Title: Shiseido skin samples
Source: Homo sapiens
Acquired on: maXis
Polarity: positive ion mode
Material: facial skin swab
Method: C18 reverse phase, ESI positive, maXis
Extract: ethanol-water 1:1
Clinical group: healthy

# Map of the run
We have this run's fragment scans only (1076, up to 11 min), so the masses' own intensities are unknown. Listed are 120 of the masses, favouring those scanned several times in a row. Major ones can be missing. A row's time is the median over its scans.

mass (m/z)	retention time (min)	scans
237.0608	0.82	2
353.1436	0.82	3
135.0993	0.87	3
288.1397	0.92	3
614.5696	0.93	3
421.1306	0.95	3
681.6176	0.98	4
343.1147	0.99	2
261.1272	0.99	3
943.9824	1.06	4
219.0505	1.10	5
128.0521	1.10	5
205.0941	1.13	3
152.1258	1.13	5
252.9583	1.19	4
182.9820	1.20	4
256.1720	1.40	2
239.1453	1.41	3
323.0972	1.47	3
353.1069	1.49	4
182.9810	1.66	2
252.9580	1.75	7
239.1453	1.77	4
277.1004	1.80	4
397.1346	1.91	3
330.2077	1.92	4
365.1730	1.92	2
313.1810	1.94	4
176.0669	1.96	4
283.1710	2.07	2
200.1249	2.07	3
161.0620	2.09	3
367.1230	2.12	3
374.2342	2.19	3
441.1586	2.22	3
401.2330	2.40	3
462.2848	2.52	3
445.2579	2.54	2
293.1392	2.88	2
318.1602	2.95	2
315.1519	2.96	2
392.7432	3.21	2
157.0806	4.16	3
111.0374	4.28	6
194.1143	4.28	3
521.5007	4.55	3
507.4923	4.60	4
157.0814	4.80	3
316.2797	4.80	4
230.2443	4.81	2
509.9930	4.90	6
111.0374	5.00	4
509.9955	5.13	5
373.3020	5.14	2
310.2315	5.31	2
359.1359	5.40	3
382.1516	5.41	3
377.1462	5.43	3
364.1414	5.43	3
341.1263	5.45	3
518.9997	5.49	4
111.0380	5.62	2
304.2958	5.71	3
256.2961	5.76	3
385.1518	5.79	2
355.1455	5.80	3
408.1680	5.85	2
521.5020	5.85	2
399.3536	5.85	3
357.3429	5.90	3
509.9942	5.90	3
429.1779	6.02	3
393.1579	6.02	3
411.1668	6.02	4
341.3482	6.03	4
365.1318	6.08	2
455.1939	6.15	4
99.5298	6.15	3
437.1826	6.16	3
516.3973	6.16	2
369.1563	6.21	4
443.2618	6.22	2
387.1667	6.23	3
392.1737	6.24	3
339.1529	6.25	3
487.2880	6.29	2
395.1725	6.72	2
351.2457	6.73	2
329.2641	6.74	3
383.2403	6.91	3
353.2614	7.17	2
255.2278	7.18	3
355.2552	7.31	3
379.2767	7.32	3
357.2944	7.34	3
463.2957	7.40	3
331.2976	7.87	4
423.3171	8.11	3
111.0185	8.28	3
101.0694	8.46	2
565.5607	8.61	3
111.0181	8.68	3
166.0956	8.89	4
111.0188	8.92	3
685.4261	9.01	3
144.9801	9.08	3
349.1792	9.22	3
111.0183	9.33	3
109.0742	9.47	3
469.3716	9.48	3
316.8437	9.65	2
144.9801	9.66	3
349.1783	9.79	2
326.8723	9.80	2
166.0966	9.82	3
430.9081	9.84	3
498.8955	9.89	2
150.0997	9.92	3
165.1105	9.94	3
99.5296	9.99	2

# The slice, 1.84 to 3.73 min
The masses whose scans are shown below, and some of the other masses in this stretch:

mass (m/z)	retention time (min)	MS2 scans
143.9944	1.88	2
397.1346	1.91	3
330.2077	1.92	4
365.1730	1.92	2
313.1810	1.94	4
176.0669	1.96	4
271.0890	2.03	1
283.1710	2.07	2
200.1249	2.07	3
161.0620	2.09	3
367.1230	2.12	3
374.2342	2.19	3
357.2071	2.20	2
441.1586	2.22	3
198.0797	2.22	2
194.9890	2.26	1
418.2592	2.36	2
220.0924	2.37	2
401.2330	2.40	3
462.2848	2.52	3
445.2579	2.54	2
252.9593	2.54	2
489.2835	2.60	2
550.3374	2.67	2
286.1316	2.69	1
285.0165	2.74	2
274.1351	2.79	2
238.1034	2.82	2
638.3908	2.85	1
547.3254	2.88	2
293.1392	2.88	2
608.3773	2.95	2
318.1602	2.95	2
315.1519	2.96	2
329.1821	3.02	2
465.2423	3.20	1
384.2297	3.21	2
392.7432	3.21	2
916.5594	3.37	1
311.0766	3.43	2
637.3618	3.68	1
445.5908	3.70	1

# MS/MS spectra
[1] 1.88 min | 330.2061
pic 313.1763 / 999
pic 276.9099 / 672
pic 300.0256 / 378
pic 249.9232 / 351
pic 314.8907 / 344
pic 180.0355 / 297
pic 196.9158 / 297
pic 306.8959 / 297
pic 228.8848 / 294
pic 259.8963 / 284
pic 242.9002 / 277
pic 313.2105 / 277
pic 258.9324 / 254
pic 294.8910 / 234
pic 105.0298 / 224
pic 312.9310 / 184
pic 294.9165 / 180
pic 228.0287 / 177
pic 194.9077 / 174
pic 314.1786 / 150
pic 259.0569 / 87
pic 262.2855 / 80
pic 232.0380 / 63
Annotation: Best ion formula, uncertain: C20H28NO3+. A better scan would help confirm this. Much of the strong signal is not assigned to this ion.

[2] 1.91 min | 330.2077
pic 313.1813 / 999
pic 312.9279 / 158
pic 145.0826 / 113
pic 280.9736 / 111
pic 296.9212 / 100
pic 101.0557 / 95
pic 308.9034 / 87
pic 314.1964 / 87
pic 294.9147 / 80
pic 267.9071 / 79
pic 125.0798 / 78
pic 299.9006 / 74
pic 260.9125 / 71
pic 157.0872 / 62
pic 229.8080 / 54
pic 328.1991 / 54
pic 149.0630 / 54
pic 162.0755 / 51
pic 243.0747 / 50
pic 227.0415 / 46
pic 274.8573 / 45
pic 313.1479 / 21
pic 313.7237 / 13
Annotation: Best ion formula, uncertain: C20H28NO3+. A better scan would help confirm this. Confidence 0.77.
Annotated peaks:
  157.0872 C8H13O3+
  313.1813 C20H25O3+ (NH3 lost)

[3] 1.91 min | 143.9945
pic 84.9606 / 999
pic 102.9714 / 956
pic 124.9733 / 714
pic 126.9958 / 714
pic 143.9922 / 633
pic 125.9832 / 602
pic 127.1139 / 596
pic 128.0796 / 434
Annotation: Reads as inorganic or metal-containing ion. Confidence 0.80.

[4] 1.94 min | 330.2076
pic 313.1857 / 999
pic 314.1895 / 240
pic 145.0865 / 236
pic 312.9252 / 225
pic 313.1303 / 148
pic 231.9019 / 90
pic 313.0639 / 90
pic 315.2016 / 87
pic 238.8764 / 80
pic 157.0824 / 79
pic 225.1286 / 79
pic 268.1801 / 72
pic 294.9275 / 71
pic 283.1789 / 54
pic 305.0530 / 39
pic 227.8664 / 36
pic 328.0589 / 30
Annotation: Best ion formula, uncertain: C20H28NO3+. A better scan would help confirm this.

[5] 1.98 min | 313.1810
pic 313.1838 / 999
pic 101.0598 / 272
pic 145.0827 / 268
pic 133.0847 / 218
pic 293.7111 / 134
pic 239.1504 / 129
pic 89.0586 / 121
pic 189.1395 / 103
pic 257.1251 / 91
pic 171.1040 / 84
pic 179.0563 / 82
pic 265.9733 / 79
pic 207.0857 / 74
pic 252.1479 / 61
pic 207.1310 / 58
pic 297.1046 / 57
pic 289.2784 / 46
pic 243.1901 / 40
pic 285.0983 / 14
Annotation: Best ion formula, uncertain: C20H25O3+. Another ion of the same compound would help confirm this.

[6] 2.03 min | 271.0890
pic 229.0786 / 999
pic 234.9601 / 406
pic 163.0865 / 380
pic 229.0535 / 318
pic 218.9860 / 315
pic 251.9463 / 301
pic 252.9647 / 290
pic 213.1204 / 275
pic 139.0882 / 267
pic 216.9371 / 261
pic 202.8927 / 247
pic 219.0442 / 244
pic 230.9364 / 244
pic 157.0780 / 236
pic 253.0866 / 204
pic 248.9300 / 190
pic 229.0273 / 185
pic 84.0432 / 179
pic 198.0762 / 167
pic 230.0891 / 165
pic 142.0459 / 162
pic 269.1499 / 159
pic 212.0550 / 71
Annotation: Neutral losses: C2H2O to 229.0786, C5H7NO3 to 142.0459.

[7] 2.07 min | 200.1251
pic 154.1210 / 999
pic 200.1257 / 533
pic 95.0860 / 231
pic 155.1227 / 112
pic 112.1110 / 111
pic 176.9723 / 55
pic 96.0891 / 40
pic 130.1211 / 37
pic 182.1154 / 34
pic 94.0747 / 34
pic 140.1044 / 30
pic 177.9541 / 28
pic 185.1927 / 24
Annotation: Neutral losses: CH2O2 to 154.1210. By mass alone: 112.1110 C7H14N+.

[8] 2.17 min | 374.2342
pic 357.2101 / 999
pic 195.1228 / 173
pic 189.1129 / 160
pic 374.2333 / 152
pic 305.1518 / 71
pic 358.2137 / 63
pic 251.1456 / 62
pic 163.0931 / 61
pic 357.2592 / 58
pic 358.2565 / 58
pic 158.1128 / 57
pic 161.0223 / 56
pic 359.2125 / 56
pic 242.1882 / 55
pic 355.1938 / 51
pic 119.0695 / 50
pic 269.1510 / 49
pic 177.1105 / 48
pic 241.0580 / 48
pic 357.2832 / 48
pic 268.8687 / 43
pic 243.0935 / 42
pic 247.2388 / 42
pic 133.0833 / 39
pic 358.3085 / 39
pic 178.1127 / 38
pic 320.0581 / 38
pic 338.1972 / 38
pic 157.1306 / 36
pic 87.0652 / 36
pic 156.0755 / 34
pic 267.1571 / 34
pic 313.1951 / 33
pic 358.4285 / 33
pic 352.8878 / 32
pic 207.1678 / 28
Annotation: Likely formula C15H32O9 ([M+NH4]+, ion C15H36NO9+). Confidence 0.88. Class: Glycerolipids. A better scan would help confirm this.
Annotated peaks:
  119.0695 C5H11O3+
  177.1105 C8H17O4+
  189.1129 C9H17O4+
  195.1228 C8H19O5+
  357.2101 C15H33O9+ (NH3 lost)
Ranked candidates for C15H32O9 [M+NH4]+:
  OCCOCCOCCOCCOCC(O)COCCOCCO (in silico): 0.05
  1,3-bis[2-[2-(2-hydroxyethoxy)ethoxy]ethoxy]propan-2-ol, OCCOCCOCCOCC(O)COCCOCCOCCO: 0.04
  OCCOCCOCCOCCOCCOCC(O)COCCO (in silico): 0.03
  something else: 0.88

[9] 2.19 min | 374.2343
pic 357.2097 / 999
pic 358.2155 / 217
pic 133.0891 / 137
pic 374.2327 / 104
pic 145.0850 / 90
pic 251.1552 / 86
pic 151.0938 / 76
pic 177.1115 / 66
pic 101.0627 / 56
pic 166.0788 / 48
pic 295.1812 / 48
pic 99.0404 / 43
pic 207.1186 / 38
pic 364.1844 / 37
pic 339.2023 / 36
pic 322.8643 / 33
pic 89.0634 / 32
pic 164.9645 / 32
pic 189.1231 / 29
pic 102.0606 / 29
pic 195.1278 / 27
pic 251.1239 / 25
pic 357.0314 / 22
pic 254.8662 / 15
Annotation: Likely formula C15H32O9 ([M+NH4]+, ion C15H36NO9+). Confidence 0.89. Class: Glycerolipids. A better scan would help confirm this.
Annotated peaks:
  145.0850 C7H13O3+
  177.1115 C8H17O4+
  357.2097 C15H33O9+ (NH3 lost)
Ranked candidates for C15H32O9 [M+NH4]+:
  OCCOCCOCCOCCOCC(O)COCCOCCO (in silico): 0.05
  1,3-bis[2-[2-(2-hydroxyethoxy)ethoxy]ethoxy]propan-2-ol, OCCOCCOCCOCC(O)COCCOCCOCCO: 0.04
  OCCOCCOCCOCCOCCOCC(O)COCCO (in silico): 0.03
  something else: 0.88

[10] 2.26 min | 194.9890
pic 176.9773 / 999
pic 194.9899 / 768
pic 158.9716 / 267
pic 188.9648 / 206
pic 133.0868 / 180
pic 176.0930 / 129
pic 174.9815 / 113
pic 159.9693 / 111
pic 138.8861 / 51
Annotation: Composition C6H4NaO6+; not identified further. A better scan would help confirm this.

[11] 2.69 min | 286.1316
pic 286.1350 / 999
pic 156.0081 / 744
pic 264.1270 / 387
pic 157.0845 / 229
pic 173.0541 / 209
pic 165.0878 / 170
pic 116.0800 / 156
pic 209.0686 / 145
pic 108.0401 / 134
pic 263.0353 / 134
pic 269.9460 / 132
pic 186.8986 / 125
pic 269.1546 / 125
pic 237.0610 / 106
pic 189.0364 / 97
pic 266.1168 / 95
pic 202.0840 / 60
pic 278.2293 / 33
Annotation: By mass alone: 116.0800 C4H10N3O+.

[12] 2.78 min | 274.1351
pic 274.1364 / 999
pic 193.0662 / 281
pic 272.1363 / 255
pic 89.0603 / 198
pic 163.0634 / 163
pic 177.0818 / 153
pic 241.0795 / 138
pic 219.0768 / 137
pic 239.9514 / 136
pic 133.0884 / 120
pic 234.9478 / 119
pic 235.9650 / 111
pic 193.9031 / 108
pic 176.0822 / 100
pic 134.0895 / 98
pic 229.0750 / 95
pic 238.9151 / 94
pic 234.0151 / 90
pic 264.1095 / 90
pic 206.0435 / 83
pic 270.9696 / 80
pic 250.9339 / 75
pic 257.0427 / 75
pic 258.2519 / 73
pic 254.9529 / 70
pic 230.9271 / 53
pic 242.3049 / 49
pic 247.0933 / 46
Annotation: Neutral losses: C2H7N to 229.0750. By mass alone: 89.0603 C4H9O2+. Often a marker: 89.0603 (polyethylene glycol unit); isomers are possible.

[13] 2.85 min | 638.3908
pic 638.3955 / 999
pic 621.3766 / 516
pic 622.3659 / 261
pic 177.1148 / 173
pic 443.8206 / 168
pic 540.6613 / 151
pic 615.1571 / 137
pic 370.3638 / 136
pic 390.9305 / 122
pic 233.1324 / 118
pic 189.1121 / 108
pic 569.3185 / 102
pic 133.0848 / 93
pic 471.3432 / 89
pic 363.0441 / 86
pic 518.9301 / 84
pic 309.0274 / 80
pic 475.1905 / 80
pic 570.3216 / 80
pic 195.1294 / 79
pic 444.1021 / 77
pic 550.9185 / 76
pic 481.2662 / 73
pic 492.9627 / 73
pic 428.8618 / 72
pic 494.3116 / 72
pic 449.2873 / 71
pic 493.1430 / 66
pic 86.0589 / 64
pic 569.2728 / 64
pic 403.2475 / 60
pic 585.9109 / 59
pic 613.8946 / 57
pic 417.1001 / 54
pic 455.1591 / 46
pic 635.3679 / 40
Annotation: Best ion formula, uncertain: C27H60NO15+. A better scan would help confirm this.

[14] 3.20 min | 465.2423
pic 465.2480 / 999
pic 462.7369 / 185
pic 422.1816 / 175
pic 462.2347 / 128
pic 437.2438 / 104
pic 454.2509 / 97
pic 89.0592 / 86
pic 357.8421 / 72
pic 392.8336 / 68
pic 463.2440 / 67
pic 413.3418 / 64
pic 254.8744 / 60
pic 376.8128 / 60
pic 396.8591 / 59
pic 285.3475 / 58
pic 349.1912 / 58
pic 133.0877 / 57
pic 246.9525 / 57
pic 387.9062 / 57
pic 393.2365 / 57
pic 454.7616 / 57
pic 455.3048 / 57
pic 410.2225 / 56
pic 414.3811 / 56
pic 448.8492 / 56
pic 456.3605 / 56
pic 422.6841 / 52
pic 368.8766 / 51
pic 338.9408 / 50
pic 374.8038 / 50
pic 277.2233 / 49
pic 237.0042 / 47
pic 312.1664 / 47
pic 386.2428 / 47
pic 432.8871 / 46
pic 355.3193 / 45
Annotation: Neutral losses: CO to 437.2438. By mass alone: 89.0592 C4H9O2+. Often a marker: 89.0592 (polyethylene glycol unit); isomers are possible.

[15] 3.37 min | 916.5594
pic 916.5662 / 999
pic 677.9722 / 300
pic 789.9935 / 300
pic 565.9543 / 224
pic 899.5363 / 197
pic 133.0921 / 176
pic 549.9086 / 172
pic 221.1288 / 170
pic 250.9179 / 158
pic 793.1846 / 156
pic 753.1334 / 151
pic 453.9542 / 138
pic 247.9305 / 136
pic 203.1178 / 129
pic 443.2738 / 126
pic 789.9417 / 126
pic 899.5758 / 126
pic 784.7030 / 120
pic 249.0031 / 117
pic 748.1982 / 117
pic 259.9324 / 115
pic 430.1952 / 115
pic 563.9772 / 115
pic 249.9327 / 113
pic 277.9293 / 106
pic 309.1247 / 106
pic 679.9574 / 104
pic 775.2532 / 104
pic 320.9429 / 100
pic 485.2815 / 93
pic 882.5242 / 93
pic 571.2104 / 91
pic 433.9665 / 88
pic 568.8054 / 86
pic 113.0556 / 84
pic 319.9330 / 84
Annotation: Best ion formula, uncertain: C40H86NO21+. A better scan would help confirm this. Much of the strong signal is not assigned to this ion.

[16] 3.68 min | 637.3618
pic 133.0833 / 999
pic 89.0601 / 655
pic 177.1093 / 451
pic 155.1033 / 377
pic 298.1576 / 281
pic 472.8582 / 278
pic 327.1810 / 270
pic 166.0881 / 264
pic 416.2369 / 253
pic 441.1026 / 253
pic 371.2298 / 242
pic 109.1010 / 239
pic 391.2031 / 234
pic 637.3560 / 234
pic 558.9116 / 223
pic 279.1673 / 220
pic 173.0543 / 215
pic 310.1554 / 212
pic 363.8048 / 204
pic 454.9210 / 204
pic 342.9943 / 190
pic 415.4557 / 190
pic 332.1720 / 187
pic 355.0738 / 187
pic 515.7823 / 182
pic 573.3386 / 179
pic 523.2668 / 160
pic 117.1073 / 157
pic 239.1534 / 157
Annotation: By mass alone: 173.0543 C6H9N2O4+, 89.0601 C4H9O2+. Often a marker: 89.0601 (polyethylene glycol unit); isomers are possible.

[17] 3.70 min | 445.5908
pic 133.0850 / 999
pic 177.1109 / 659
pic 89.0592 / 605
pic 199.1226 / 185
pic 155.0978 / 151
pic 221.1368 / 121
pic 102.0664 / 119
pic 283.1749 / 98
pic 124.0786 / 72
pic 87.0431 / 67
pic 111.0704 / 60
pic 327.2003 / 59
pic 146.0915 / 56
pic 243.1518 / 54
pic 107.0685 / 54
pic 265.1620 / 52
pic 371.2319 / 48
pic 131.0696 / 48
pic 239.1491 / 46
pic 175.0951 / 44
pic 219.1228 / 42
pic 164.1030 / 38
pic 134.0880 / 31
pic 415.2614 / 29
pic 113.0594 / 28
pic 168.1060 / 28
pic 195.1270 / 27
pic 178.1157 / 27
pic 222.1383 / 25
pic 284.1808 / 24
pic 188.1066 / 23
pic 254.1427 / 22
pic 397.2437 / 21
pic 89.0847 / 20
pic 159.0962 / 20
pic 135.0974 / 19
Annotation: By mass alone: 107.0685 C4H11O3+, 89.0592 C4H9O2+, 87.0431 C4H7O2+. Often a marker: 89.0592 (polyethylene glycol unit); isomers are possible.

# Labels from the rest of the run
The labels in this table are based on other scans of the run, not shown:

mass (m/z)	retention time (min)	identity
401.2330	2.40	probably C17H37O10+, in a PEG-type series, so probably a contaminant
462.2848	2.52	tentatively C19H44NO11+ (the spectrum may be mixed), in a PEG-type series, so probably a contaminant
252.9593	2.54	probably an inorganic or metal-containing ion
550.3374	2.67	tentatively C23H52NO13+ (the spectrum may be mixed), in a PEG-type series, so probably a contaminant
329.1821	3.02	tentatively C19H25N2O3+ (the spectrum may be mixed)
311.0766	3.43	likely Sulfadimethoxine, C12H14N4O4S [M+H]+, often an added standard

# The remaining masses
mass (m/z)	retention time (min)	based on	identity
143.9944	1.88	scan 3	probably an inorganic or metal-containing ion
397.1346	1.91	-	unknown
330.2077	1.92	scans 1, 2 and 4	tentatively C20H28NO3+ (the spectrum may be mixed), in a PEG-type series, so probably a contaminant
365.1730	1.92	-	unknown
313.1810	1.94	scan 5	tentatively C20H25O3+, in a PEG-type series, so probably a contaminant
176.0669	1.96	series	likely an ethoxylated polymer, one of a series with steps of C2H4O
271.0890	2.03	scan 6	unknown
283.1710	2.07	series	likely an ethoxylated polymer, one of a series with steps of C2H4O
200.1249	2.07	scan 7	unknown
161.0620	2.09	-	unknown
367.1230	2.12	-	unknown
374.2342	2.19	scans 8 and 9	probably C15H32O9 [M+NH4]+, in a PEG-type series, so probably a contaminant
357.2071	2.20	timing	probably [M+H]+ of the molecule that gives 374.2342 (C15H32O9), in a PEG-type series, so probably a contaminant
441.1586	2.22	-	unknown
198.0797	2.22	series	likely an ethoxylated polymer, one of a series with steps of C2H4O
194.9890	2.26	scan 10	probably C6H4NaO6+
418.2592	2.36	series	likely an ethoxylated polymer, one of a series with steps of C2H4O
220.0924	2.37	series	likely an ethoxylated polymer, one of a series with steps of C2H4O
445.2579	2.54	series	likely an ethoxylated polymer, one of a series with steps of C2H4O
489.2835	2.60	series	likely an ethoxylated polymer, one of a series with steps of C2H4O
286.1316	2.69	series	likely an ethoxylated polymer, one of a series with steps of C2H4O
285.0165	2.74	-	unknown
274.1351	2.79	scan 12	unknown
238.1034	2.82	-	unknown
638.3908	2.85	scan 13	tentatively C27H60NO15+, in a PEG-type series, so probably a contaminant
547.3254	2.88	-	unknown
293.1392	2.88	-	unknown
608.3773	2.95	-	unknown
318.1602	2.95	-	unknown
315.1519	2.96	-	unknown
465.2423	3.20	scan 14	unknown
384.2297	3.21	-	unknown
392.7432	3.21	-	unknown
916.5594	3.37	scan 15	tentatively C40H86NO21+ (the spectrum may be mixed)
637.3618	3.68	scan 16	unknown
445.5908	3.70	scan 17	unknown

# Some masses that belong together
- At 2.19 min, 2 masses probably come from one molecule, C15H32O9, in a PEG-type series, so probably a contaminant: 374.2342 [M+NH4]+ and 357.2071 [M+H]+.